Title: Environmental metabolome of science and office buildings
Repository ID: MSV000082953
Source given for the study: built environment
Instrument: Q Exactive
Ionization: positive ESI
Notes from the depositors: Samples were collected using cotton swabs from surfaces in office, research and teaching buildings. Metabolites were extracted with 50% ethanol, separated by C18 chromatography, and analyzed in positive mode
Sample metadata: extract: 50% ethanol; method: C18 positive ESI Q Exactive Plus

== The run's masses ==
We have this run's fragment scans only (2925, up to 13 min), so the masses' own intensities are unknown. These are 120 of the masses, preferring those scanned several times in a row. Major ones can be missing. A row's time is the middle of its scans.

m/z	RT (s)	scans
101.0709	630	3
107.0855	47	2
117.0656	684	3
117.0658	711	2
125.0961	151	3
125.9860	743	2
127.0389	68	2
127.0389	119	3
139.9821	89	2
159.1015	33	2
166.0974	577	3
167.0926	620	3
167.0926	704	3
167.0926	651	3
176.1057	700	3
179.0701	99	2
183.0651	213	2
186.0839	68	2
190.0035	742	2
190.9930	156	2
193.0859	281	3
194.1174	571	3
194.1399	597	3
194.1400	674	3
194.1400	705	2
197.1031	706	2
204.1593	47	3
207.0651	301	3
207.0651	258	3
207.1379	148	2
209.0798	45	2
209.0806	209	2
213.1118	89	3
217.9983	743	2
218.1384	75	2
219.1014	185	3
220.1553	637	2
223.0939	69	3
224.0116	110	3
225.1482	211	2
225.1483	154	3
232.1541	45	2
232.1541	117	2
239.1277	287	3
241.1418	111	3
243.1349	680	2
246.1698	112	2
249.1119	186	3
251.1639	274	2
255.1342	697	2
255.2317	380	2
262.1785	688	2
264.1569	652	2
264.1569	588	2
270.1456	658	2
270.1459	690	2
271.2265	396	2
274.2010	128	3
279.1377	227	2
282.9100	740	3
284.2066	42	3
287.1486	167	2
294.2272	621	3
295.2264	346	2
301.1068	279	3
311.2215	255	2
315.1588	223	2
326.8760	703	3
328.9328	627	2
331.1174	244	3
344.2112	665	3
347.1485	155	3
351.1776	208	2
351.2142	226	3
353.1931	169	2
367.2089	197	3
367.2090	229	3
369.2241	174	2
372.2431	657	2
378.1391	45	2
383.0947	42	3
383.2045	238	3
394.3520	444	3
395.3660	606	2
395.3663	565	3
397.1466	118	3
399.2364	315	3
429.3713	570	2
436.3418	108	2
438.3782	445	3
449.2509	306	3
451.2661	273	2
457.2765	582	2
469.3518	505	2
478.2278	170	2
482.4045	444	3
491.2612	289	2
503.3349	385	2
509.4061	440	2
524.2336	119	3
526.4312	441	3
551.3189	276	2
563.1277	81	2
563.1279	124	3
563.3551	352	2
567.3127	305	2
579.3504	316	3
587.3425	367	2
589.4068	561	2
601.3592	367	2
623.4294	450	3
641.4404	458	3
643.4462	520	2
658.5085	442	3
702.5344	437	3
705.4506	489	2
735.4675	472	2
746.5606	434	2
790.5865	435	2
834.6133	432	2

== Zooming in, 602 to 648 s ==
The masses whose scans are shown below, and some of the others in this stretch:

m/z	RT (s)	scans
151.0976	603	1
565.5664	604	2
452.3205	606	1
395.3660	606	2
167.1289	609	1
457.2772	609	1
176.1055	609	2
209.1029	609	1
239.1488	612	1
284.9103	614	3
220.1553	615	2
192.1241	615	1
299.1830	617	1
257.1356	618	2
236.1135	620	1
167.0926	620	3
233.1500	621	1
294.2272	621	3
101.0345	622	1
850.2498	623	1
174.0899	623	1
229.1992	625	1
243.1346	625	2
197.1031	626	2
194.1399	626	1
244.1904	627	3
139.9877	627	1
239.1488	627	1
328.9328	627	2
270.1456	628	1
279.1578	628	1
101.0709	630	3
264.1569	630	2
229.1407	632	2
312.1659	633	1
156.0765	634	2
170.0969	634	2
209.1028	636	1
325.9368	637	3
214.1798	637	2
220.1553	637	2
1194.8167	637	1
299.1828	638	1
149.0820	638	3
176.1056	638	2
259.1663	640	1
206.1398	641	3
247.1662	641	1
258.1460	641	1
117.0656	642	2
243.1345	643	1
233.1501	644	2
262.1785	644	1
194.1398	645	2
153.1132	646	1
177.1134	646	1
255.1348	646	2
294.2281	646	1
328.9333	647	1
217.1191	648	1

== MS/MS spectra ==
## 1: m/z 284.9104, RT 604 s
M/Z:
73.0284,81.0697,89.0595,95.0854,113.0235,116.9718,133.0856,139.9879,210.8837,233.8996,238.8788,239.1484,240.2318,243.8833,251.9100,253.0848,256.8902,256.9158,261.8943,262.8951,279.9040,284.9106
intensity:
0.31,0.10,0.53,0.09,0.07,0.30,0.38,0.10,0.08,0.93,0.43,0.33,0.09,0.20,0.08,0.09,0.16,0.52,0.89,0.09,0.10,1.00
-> Reads as inorganic or metal-containing ion.

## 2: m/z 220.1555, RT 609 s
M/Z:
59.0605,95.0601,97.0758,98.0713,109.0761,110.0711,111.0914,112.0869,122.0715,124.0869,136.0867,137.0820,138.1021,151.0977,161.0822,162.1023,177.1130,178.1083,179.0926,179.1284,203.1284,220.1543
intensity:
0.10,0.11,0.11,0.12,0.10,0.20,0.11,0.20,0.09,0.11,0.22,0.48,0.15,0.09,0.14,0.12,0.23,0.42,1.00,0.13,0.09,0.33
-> Best ion formula, uncertain: C11H18N5+.
Assigned peaks: 59.0605 C2H7N2+; 95.0601 C5H7N2+; 97.0758 C5H9N2+; 98.0713 C4H8N3+; 109.0761 C6H9N2+; 110.0711 C5H8N3+; 111.0914 C6H11N2+; 112.0869 C5H10N3+; 122.0715 C6H8N3+ (C5H10N2 lost); 124.0869 C6H10N3+ (C5H8N2 lost); 136.0867 C7H10N3+ (C4H8N2 lost); 137.0820 C6H9N4+ (C5H9N lost); 138.1021 C7H12N3+ (C4H6N2 lost); 151.0977 C7H11N4+ (C4H7N lost); 161.0822 C8H9N4+ (C3H9N lost); 162.1023 C9H12N3+ (C2H6N2 lost); 178.1083 C8H12N5+ (C3H6 lost); 179.1284 C9H15N4+ (C2H3N lost); 203.1284 C11H15N4+ (NH3 lost); 220.1543 C11H18N5+ precursor

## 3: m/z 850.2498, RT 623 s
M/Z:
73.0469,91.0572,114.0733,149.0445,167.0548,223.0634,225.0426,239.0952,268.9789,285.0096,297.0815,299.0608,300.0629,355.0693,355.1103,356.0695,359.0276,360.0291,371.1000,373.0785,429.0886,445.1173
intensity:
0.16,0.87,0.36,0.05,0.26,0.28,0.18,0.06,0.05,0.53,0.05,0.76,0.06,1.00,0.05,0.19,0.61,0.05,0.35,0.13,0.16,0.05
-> Reads as siloxane background ion.

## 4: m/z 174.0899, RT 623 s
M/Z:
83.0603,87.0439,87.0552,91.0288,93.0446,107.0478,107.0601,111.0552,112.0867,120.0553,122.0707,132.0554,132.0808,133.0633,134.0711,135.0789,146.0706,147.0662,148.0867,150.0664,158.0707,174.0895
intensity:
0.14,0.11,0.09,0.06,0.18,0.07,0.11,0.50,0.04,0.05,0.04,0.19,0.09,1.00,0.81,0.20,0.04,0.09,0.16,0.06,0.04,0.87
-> Fragments with one fitting formula: 147.0662 C7H7N4+, 134.0711 C7H8N3+, 132.0808 C9H10N+, 132.0554 C7H6N3+, 107.0601 C6H7N2+.

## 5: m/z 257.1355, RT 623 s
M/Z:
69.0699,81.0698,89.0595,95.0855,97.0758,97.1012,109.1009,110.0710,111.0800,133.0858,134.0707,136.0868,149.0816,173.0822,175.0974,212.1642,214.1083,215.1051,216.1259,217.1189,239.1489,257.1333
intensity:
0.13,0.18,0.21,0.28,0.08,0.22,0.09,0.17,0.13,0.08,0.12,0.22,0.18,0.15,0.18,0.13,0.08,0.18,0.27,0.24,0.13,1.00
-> Fragments with one fitting formula: 136.0868 C7H10N3+, 134.0707 C7H8N3+, 133.0858 C6H13O3+, 110.0710 C5H8N3+, 97.1012 C7H13+, 97.0758 C5H9N2+, 95.0855 C7H11+, 89.0595 C4H9O2+, 81.0698 C6H9+, 69.0699 C5H9+. Commonly read as 133.0858 (polyethylene glycol unit), 110.0710 (histidine immonium), 89.0595 (polyethylene glycol unit), though other structures fit.

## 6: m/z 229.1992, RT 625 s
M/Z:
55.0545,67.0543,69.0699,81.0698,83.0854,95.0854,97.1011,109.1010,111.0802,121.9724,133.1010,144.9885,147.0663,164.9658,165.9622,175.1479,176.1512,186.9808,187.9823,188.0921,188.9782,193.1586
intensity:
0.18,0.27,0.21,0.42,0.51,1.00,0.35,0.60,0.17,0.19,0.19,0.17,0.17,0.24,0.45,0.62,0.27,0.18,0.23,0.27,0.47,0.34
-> Ion formula C13H26NO2+; adduct and structure open. What was isolated is the M+1 isotope of that ion.

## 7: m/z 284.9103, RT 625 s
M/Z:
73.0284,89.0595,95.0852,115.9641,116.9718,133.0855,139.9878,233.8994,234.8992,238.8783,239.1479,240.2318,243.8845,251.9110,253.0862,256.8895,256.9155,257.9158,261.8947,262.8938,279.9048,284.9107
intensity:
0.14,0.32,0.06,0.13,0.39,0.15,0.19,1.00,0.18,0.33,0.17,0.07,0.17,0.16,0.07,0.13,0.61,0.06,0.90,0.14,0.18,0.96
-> Reads as inorganic or metal-containing ion.

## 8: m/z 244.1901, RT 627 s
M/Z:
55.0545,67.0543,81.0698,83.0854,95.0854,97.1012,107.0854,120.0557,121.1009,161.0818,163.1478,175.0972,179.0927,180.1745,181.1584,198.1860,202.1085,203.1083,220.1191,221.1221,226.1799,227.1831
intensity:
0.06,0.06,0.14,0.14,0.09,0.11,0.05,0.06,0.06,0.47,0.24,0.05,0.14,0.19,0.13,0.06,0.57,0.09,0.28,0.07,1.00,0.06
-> Likely formula C13H25NO3 ([M+H]+, ion C13H26NO3+).
Ranked candidates for C13H25NO3 [M+H]+: 13-amino-13-oxotridecanoic acid, NC(=O)CCCCCCCCCCCC(=O)O (in silico) (13%); 12-formamidododecanoic acid, O=CNCCCCCCCCCCCC(=O)O (3%); not listed (84%)
Assigned peaks: 55.0545 C4H7+; 67.0543 C5H7+; 81.0698 C6H9+; 83.0854 C6H11+; 95.0854 C7H11+; 97.1012 C7H13+; 107.0854 C8H11+; 163.1478 C12H19+; 180.1745 C12H22N+ (CH2O2 + H2O lost); 181.1584 C12H21O+ (CH5NO2 lost); 198.1860 C12H24NO+ (CH2O2 lost); 226.1799 C13H24NO2+ (H2O lost)

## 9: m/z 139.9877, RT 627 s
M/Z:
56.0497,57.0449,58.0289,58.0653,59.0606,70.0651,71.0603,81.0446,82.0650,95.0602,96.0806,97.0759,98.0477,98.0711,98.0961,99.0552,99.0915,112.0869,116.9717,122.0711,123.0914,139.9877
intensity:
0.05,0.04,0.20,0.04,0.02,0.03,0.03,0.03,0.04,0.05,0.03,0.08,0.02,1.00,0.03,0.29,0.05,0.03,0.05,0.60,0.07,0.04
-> Not annotated.

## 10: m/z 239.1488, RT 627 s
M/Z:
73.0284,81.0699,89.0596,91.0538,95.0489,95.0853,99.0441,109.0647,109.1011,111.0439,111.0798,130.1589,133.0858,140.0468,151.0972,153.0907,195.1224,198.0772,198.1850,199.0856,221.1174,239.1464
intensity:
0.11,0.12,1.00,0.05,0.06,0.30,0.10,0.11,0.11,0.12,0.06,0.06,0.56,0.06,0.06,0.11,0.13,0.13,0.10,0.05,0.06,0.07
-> Tentatively pentaethylene glycol, OCCOCCOCCOCCOCCO or a related isomer (C10H22O6, [M+H]+). This scan alone may not settle the call.
Ranked candidates for C10H22O6 [M+H]+: pentaethylene glycol, OCCOCCOCCOCCOCCO (27%); not listed (73%)
Assigned peaks: 73.0284 C3H5O2+; 81.0699 C6H9+; 89.0596 C4H9O2+; 91.0538 C7H7+; 95.0489 C6H7O+; 95.0853 C7H11+; 99.0441 C5H7O2+; 109.0647 C7H9O+; 109.1011 C8H13+; 111.0439 C6H7O2+; 111.0798 C7H11O+; 133.0858 C6H13O3+; 151.0972 C6H15O4+ (C4H8O2 lost); 153.0907 C9H13O2+; 195.1224 C8H19O5+ (C2H4O lost); 239.1464 C10H23O6+ precursor

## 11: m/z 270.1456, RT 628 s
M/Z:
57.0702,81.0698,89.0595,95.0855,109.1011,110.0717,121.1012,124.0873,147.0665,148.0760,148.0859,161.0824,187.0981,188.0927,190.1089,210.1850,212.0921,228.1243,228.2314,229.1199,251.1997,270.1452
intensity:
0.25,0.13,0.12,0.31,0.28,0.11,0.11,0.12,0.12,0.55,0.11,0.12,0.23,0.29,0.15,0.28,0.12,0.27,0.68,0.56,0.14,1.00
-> Losses from the precursor: C6H10O4 to 124.0873. Fragments with one fitting formula: 161.0824 C8H9N4+, 147.0665 C7H7N4+, 109.1011 C8H13+, 95.0855 C7H11+, 89.0595 C4H9O2+, 81.0698 C6H9+, 57.0702 C4H9+. Commonly read as 89.0595 (polyethylene glycol unit), though other structures fit.

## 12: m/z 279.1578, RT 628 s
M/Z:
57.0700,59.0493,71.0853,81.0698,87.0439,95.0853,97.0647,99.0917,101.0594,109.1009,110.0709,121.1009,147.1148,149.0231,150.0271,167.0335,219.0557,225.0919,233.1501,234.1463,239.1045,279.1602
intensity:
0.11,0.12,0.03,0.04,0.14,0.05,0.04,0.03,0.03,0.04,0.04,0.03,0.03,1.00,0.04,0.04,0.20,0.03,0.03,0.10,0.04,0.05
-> Likely formula C16H22O4 ([M+H]+, ion C16H23O4+). Class: Benzene and substituted derivatives.
Ranked candidates for C16H22O4 [M+H]+: Dibutyl phthalate, CCCCOC(=O)c1ccccc1C(=O)OCCCC (20%); MEHP, CCCCC(CC)COC(=O)c1ccccc1C(=O)O (11%); Diisobutyl phthalate, CC(C)COC(=O)c1ccccc1C(=O)OCC(C)C (10%); Octyl hydrogen phthalate, CCCCCCCCOC(=O)c1ccccc1C(=O)O (4%); not listed (55%)
Assigned peaks: 57.0700 C4H9+; 59.0493 C3H7O+; 87.0439 C4H7O2+; 95.0853 C7H11+; 149.0231 C8H5O3+; 167.0335 C8H7O4+; 279.1602 C16H23O4+ precursor

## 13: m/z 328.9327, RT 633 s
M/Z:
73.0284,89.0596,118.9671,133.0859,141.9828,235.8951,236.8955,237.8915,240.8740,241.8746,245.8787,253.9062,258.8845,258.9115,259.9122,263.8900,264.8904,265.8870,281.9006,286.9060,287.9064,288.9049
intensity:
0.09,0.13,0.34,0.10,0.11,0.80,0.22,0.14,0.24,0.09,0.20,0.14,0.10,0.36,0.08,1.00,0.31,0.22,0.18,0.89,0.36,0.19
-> Reads as inorganic or metal-containing ion.

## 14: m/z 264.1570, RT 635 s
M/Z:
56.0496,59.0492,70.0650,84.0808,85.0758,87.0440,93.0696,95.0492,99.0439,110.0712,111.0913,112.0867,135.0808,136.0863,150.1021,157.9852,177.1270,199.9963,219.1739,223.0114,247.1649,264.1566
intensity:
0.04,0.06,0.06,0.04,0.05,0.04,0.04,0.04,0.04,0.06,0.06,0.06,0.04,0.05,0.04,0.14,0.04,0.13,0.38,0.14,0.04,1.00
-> Fragments with one fitting formula: 112.0867 C5H10N3+, 111.0913 C6H11N2+, 99.0439 C5H7O2+, 95.0492 C6H7O+, 93.0696 C7H9+, 87.0440 C4H7O2+, 85.0758 C4H9N2+, 84.0808 C5H10N+, 70.0650 C4H8N+, 59.0492 C3H7O+, 56.0496 C3H6N+.

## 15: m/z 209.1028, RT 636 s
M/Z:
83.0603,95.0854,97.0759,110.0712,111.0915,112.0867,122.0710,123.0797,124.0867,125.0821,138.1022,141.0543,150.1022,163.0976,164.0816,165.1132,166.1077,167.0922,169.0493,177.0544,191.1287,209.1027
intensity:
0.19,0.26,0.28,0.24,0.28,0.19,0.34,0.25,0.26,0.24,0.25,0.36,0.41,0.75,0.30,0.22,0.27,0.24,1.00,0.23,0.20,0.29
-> Likely formula C9H12N4O2 ([M+H]+, ion C9H13N4O2+). This scan alone may not settle the call.
Assigned peaks: 83.0603 C4H7N2+; 95.0854 C7H11+; 97.0759 C5H9N2+; 110.0712 C5H8N3+ (C4H5NO2 lost); 111.0915 C6H11N2+ (C3H2N2O2 lost); 112.0867 C5H10N3+ (C4H3NO2 lost); 122.0710 C6H8N3+ (C3H5NO2 lost); 124.0867 C6H10N3+ (C3H3NO2 lost); 125.0821 C5H9N4+ (C4H4O2 lost); 138.1022 C7H12N3+ (C2HNO2 lost); 150.1022 C8H12N3+ (CHNO2 lost); 163.0976 C8H11N4+ (CH2O2 lost); 164.0816 C8H10N3O+ (CH3NO lost); 165.1132 C8H13N4+ (CO2 lost); 167.0922 C7H11N4O+ (C2H2O lost); 209.1027 C9H13N4O2+ precursor

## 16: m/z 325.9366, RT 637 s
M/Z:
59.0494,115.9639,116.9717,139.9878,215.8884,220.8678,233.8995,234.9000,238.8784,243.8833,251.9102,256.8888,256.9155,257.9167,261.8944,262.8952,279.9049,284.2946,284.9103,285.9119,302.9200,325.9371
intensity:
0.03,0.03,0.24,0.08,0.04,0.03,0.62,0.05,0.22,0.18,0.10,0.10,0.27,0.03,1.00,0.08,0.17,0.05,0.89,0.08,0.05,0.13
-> Reads as inorganic or metal-containing ion.

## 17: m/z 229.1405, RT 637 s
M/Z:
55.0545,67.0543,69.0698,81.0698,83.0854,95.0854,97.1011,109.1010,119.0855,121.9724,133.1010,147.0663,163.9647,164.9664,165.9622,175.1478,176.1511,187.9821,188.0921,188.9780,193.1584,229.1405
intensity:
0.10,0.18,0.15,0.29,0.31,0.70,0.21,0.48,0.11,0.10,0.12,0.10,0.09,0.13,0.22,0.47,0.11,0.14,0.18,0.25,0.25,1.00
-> No annotation.

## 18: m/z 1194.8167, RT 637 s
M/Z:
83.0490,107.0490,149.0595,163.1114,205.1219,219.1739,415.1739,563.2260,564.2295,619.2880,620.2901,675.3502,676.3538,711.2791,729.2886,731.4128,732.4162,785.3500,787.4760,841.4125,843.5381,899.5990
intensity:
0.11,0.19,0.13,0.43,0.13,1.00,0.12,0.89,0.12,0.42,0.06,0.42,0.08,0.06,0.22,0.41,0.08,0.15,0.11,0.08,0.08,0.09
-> Likely Antioxidant 1010, CC(C)(C)c1cc(CCC(=O)OCC(COC(=O)CCc2cc(C(C)(C)C)c(O)c(C(C)(C)C)c2)(COC(=O)CCc2cc(C(C)(C)C)c(O)c(C(C)(C)C)c2)COC(=O)CCc2cc(C(C)(C)C)c(O)c(C(C)(C)C)c2)cc(C(C)(C)C)c1O (C73H108O12, [M+NH4]+).
Ranked candidates for C73H108O12 [M+NH4]+: Antioxidant 1010, CC(C)(C)c1cc(CCC(=O)OCC(COC(=O)CCc2cc(C(C)(C)C)c(O)c(C(C)(C)C)c2)(COC(=O)CCc2cc(C(C)(C)C)c(O)c(C(C)(C)C)c2)COC(=O)CCc2cc(C(C)(C)C)c(O)c(C(C)(C)C)c2)cc(C(C)(C)C)c1O (84%); not listed (16%)
Assigned peaks: 83.0490 C5H7O+; 107.0490 C7H7O+ hydroxybenzyl; 149.0595 C9H9O2+; 163.1114 C11H15O+; 205.1219 C13H17O2+; 219.1739 C15H23O+; 415.1739 C23H27O7+; 675.3502 C40H51O9+; 729.2886 C41H45O12+; 731.4128 C44H59O9+; 785.3500 C45H53O12+; 787.4760 C48H67O9+; 841.4125 C49H61O12+; 843.5381 C52H75O9+; 899.5990 C56H83O9+

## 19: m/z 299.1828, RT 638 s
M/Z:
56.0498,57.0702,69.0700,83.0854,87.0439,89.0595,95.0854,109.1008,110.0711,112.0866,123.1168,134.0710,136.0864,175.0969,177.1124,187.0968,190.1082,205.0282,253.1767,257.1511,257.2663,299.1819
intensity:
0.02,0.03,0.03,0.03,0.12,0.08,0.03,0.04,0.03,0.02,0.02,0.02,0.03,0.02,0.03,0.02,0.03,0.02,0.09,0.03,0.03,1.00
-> Best ion formula, uncertain: C14H28NaO5+. This ion alone may not settle the call.
Assigned peaks: 57.0702 C4H9+; 69.0700 C5H9+; 83.0854 C6H11+; 87.0439 C4H7O2+; 89.0595 C4H9O2+; 95.0854 C7H11+; 109.1008 C8H13+; 123.1168 C9H15+; 175.0969 C8H15O4+; 177.1124 C8H17O4+; 187.0968 C9H15O4+; 253.1767 C13H26NaO3+ (CH2O2 lost); 299.1819 C14H28NaO5+ precursor

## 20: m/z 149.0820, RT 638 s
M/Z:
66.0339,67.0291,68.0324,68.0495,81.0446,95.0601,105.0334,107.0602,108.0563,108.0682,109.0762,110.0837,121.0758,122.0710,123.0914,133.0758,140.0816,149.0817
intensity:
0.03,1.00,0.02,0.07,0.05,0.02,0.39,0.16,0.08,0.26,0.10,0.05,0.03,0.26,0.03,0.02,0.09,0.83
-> Likely formula C7H8N4 ([M+H]+, ion C7H9N4+).
Ranked candidates for C7H8N4 [M+H]+: (4,6-Dimethylpyrimidin-2-yl)cyanamide, Cc1cc(C)nc(NC#N)n1 (9%); (2,6-dimethylpyrimidin-4-yl)cyanamide, Cc1cc(NC#N)nc(C)n1 (9%); 5,7-dimethyl-[1,2,4]triazolo[1,5-a]pyrimidine, Cc1cc(C)n2ncnc2n1 (6%); not listed (76%)
Assigned peaks: 67.0291 C3H3N2+ (C4H6N2 lost); 68.0495 C4H6N+ (C3H3N3 lost); 81.0446 C4H5N2+ (C3H4N2 lost); 107.0602 C6H7N2+ (CH2N2 lost); 108.0563 C5H6N3+ (C2H3N lost); 108.0682 C6H8N2+•; 109.0762 C6H9N2+ (CN2 lost); 122.0710 C6H8N3+ (HCN lost); 149.0817 C7H9N4+ precursor

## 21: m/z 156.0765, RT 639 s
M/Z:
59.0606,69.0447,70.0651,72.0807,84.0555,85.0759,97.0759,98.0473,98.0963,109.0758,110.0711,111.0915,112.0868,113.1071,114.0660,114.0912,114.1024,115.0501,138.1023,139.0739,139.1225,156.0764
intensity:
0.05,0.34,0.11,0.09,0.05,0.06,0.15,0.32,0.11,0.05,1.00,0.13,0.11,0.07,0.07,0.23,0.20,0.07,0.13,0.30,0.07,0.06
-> Likely histidine, NC(Cc1c[nH]cn1)C(=O)O (C6H9N3O2, [M+H]+).
Ranked candidates for C6H9N3O2 [M+H]+: histidine, NC(Cc1c[nH]cn1)C(=O)O (75%); not listed (25%)
Assigned peaks: 59.0606 C2H7N2+ (C4H3NO2 lost); 69.0447 C3H5N2+ (C3H5NO2 lost); 70.0651 C4H8N+ (C2H2N2O2 lost); 72.0807 C4H10N+ (C2N2O2 lost); 84.0555 C3H6N3+ (C3H4O2 lost); 85.0759 C4H9N2+ (C2HNO2 lost); 97.0759 C5H9N2+ (CHNO2 lost); 110.0711 C5H8N3+ histidine immonium; 112.0868 C5H10N3+ (CO2 lost); 114.0660 C4H8N3O+ (C2H2O lost); 115.0501 C4H7N2O2+ (C2H3N lost); 139.0739 C6H9N3O+•; 156.0764 C6H10N3O2+ precursor

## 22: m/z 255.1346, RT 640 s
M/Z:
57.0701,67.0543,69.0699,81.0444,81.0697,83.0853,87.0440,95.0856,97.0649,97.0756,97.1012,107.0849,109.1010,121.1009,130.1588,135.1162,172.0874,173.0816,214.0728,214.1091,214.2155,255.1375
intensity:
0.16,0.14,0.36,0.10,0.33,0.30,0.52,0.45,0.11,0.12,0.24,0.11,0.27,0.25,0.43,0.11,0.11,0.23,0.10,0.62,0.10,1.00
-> Fragments with one fitting formula: 135.1162 C10H15+, 109.1010 C8H13+, 107.0849 C8H11+, 97.1012 C7H13+, 97.0756 C5H9N2+, 97.0649 C6H9O+, 95.0856 C7H11+, 87.0440 C4H7O2+, 83.0853 C6H11+, 81.0697 C6H9+, 81.0444 C4H5N2+, 69.0699 C5H9+, 67.0543 C5H7+, 57.0701 C4H9+.

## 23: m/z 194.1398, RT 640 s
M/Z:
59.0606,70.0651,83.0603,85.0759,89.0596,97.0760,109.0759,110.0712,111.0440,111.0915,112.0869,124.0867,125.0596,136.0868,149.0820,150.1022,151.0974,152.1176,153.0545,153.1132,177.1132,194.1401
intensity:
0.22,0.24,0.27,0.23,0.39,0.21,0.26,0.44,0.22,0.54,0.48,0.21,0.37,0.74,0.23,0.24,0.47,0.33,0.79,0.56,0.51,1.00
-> Best ion formula, uncertain: C9H16N5+.
Assigned peaks: 59.0606 C2H7N2+; 70.0651 C4H8N+; 83.0603 C4H7N2+; 85.0759 C4H9N2+; 97.0760 C5H9N2+ (C4H7N3 lost); 109.0759 C6H9N2+ (C3H7N3 lost); 110.0712 C5H8N3+ (C4H8N2 lost); 111.0915 C6H11N2+ (C3H5N3 lost); 112.0869 C5H10N3+ (C4H6N2 lost); 124.0867 C6H10N3+ (C3H6N2 lost); 136.0868 C7H10N3+ (C2H6N2 lost); 149.0820 C7H9N4+ (C2H7N lost); 150.1022 C8H12N3+ (CH4N2 lost); 151.0974 C7H11N4+ (C2H5N lost); 152.1176 C8H14N3+ (CH2N2 lost); 153.1132 C7H13N4+ (C2H3N lost); 194.1401 C9H16N5+ precursor

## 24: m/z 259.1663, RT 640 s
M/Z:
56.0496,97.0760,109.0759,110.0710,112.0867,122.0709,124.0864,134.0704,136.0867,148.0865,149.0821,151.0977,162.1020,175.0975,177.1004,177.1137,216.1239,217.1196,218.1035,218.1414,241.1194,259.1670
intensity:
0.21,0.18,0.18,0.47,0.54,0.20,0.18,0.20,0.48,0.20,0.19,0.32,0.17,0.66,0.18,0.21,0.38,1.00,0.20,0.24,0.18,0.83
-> Best ion formula, uncertain: C13H19N6+. This ion alone may not settle the call.
Assigned peaks: 56.0496 C3H6N+; 97.0760 C5H9N2+; 109.0759 C6H9N2+; 110.0710 C5H8N3+; 112.0867 C5H10N3+; 122.0709 C6H8N3+; 124.0864 C6H10N3+; 134.0704 C7H8N3+; 136.0867 C7H10N3+; 148.0865 C8H10N3+; 149.0821 C7H9N4+; 151.0977 C7H11N4+; 162.1020 C9H12N3+ (C4H7N3 lost); 175.0975 C9H11N4+ (C4H8N2 lost); 216.1239 C11H14N5+ (C2H5N lost); 217.1196 C10H13N6+ (C3H6 lost); 259.1670 C13H19N6+ precursor

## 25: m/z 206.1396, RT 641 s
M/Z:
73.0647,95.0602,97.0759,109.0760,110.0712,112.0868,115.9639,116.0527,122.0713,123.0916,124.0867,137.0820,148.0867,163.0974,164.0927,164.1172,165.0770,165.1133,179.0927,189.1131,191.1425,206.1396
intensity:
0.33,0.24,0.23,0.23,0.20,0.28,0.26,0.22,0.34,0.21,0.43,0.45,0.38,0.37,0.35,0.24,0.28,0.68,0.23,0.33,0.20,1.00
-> Best ion formula, uncertain: C10H16N5+.
Assigned peaks: 95.0602 C5H7N2+; 97.0759 C5H9N2+; 109.0760 C6H9N2+ (C4H7N3 lost); 110.0712 C5H8N3+ (C5H8N2 lost); 112.0868 C5H10N3+ (C5H6N2 lost); 122.0713 C6H8N3+ (C4H8N2 lost); 123.0916 C7H11N2+ (C3H5N3 lost); 124.0867 C6H10N3+ (C4H6N2 lost); 137.0820 C6H9N4+ (C4H7N lost); 148.0867 C8H10N3+ (C2H6N2 lost); 163.0974 C8H11N4+ (C2H5N lost); 164.0927 C7H10N5+ (C3H6 lost); 164.1172 C9H14N3+ (CH2N2 lost); 165.1133 C8H13N4+ (C2H3N lost); 189.1131 C10H13N4+ (NH3 lost); 206.1396 C10H16N5+ precursor

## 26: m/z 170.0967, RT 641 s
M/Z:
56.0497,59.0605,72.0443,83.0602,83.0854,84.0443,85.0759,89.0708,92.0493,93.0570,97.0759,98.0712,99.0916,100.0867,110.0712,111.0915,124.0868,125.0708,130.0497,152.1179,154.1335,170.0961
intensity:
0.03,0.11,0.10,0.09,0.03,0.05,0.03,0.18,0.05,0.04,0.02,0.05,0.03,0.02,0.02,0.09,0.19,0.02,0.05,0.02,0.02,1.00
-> Best ion formula, uncertain: C12H12N+.

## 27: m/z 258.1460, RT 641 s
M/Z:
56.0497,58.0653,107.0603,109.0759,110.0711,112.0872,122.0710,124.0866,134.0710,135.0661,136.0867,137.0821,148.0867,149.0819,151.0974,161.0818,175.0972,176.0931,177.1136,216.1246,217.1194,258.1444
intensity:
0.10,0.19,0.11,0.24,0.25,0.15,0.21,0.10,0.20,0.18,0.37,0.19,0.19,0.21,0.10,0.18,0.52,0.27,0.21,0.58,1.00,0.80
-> Best ion formula, uncertain: C12H16N7+. This ion alone may not settle the call.
Assigned peaks: 56.0497 C3H6N+; 58.0653 C3H8N+; 107.0603 C6H7N2+; 109.0759 C6H9N2+; 110.0711 C5H8N3+; 112.0872 C5H10N3+; 122.0710 C6H8N3+; 124.0866 C6H10N3+; 134.0710 C7H8N3+; 135.0661 C6H7N4+; 136.0867 C7H10N3+; 137.0821 C6H9N4+; 148.0867 C8H10N3+; 149.0819 C7H9N4+; 151.0974 C7H11N4+; 161.0818 C8H9N4+ (C4H7N3 lost); 175.0972 C9H11N4+ (C3H5N3 lost); 176.0931 C8H10N5+ (C4H6N2 lost); 216.1246 C11H14N5+ (CH2N2 lost); 217.1194 C10H13N6+ (C2H3N lost); 258.1444 C12H16N7+ precursor

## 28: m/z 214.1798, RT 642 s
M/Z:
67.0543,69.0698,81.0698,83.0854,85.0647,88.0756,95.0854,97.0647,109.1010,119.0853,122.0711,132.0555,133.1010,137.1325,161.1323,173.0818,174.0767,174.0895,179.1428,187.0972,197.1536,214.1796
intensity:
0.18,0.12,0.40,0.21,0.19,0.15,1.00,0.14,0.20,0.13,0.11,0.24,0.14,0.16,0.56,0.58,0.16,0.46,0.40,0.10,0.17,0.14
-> Likely formula C12H20O2 ([M+NH4]+, ion C12H24NO2+).
Assigned peaks: 67.0543 C5H7+; 69.0698 C5H9+; 81.0698 C6H9+; 83.0854 C6H11+; 85.0647 C5H9O+; 95.0854 C7H11+; 97.0647 C6H9O+; 109.1010 C8H13+; 119.0853 C9H11+; 133.1010 C10H13+; 137.1325 C10H17+ (C2H7NO2 lost); 161.1323 C12H17+ (2 H2O + NH3 lost); 179.1428 C12H19O+ (H2O + NH3 lost); 197.1536 C12H21O2+ (NH3 lost); 214.1796 C12H24NO2+ precursor

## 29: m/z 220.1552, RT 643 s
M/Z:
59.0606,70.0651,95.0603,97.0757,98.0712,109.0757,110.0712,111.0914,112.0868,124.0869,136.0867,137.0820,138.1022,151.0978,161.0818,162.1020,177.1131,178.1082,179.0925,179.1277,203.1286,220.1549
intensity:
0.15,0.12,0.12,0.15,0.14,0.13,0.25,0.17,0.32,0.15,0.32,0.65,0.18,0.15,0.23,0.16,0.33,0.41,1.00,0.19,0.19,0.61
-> Best ion formula, uncertain: C11H18N5+.
Assigned peaks: 59.0606 C2H7N2+; 70.0651 C4H8N+; 95.0603 C5H7N2+; 97.0757 C5H9N2+; 98.0712 C4H8N3+; 109.0757 C6H9N2+; 110.0712 C5H8N3+; 111.0914 C6H11N2+; 112.0868 C5H10N3+; 124.0869 C6H10N3+ (C5H8N2 lost); 136.0867 C7H10N3+ (C4H8N2 lost); 137.0820 C6H9N4+ (C5H9N lost); 138.1022 C7H12N3+ (C4H6N2 lost); 151.0978 C7H11N4+ (C4H7N lost); 161.0818 C8H9N4+ (C3H9N lost); 162.1020 C9H12N3+ (C2H6N2 lost); 178.1082 C8H12N5+ (C3H6 lost); 203.1286 C11H15N4+ (NH3 lost); 220.1549 C11H18N5+ precursor

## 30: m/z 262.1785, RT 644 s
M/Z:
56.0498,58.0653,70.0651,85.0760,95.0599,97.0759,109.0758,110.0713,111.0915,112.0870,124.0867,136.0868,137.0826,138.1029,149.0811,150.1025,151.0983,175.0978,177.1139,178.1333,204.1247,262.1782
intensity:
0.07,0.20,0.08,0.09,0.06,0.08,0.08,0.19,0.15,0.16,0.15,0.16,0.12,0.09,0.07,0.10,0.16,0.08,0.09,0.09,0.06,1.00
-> Tentative formulas, best first: C11H25ClN5+ 0.09. Fragments with one fitting formula: 112.0870 C5H10N3+, 111.0915 C6H11N2+, 97.0759 C5H9N2+, 85.0760 C4H9N2+, 70.0651 C4H8N+, 58.0653 C3H8N+, 56.0498 C3H6N+. Commonly read as 70.0651 (proline immonium), though other structures fit.

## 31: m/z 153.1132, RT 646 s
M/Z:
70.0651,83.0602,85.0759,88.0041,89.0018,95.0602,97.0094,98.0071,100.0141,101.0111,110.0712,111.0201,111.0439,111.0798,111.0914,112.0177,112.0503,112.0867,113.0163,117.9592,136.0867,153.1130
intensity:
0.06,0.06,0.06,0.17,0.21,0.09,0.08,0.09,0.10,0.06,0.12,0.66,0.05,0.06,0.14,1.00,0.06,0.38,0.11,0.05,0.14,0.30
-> Ion formula C7H13N4+; adduct and structure open. This scan alone may not settle the call. Much of the strong signal is not assigned to this ion.

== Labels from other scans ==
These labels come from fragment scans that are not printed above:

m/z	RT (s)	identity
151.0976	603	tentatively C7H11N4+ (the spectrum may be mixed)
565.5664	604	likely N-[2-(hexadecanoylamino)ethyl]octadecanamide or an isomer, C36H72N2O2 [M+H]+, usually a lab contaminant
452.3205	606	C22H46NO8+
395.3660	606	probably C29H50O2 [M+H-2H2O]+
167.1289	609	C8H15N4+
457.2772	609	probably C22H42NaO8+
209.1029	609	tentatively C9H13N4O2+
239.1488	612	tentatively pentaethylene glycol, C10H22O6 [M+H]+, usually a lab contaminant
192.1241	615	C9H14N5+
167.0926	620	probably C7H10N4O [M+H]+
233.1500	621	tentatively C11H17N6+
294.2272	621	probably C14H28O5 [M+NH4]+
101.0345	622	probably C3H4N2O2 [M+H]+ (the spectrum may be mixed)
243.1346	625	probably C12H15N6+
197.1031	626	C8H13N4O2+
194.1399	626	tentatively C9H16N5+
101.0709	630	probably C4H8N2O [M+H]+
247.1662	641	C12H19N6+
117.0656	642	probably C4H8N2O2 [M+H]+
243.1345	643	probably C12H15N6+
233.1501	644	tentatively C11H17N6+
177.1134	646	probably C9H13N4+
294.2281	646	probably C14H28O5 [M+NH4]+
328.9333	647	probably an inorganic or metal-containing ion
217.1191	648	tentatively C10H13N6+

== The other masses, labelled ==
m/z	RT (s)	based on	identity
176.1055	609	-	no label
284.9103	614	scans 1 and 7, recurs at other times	probably an inorganic or metal-containing ion (perhaps background, or a peak's tail)
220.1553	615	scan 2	tentatively C11H18N5+
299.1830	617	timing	probably [M+Na]+ of the molecule that gives 294.2272 (C14H28O5)
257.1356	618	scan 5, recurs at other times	no label (perhaps background, or a peak's tail)
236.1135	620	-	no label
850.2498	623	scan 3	probably a siloxane background ion
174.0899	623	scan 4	no label
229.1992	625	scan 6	perhaps an isotope peak of C13H26NO2+
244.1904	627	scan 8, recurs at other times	probably C13H25NO3 [M+H]+ (perhaps background, or a peak's tail)
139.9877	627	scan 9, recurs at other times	no label (perhaps background, or a peak's tail)
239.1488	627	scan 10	tentatively pentaethylene glycol or an isomer, C10H22O6 [M+H]+, usually a lab contaminant
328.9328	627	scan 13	probably an inorganic or metal-containing ion
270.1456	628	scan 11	no label
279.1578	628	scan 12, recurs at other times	probably C16H22O4 [M+H]+ (perhaps background, or a peak's tail)
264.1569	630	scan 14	no label
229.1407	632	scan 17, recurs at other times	no label (perhaps background, or a peak's tail)
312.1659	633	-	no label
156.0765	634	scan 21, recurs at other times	likely histidine, C6H9N3O2 [M+H]+ (perhaps background, or a peak's tail)
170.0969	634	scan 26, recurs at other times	tentatively C12H12N+ (perhaps background, or a peak's tail)
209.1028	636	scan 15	probably C9H12N4O2 [M+H]+
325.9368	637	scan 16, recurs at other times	probably an inorganic or metal-containing ion (perhaps background, or a peak's tail)
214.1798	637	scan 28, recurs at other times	probably C12H20O2 [M+NH4]+ (perhaps background, or a peak's tail)
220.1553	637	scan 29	tentatively C11H18N5+
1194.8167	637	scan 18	likely Antioxidant 1010, C73H108O12 [M+NH4]+, usually a lab contaminant
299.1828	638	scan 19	tentatively C14H28NaO5+
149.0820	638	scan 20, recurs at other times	probably C7H8N4 [M+H]+ (perhaps background, or a peak's tail)
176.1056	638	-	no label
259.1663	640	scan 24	tentatively C13H19N6+
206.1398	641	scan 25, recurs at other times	tentatively C10H16N5+ (perhaps background, or a peak's tail)
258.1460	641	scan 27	tentatively C12H16N7+
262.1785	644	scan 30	no label
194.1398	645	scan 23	tentatively C9H16N5+
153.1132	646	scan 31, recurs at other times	probably C7H13N4+ (the spectrum may be mixed) (perhaps background, or a peak's tail)
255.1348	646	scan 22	no label

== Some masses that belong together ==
- At 621 s, 2 masses probably come from one molecule, C14H28O5: 294.2272 [M+NH4]+ and 299.1830 [M+Na]+.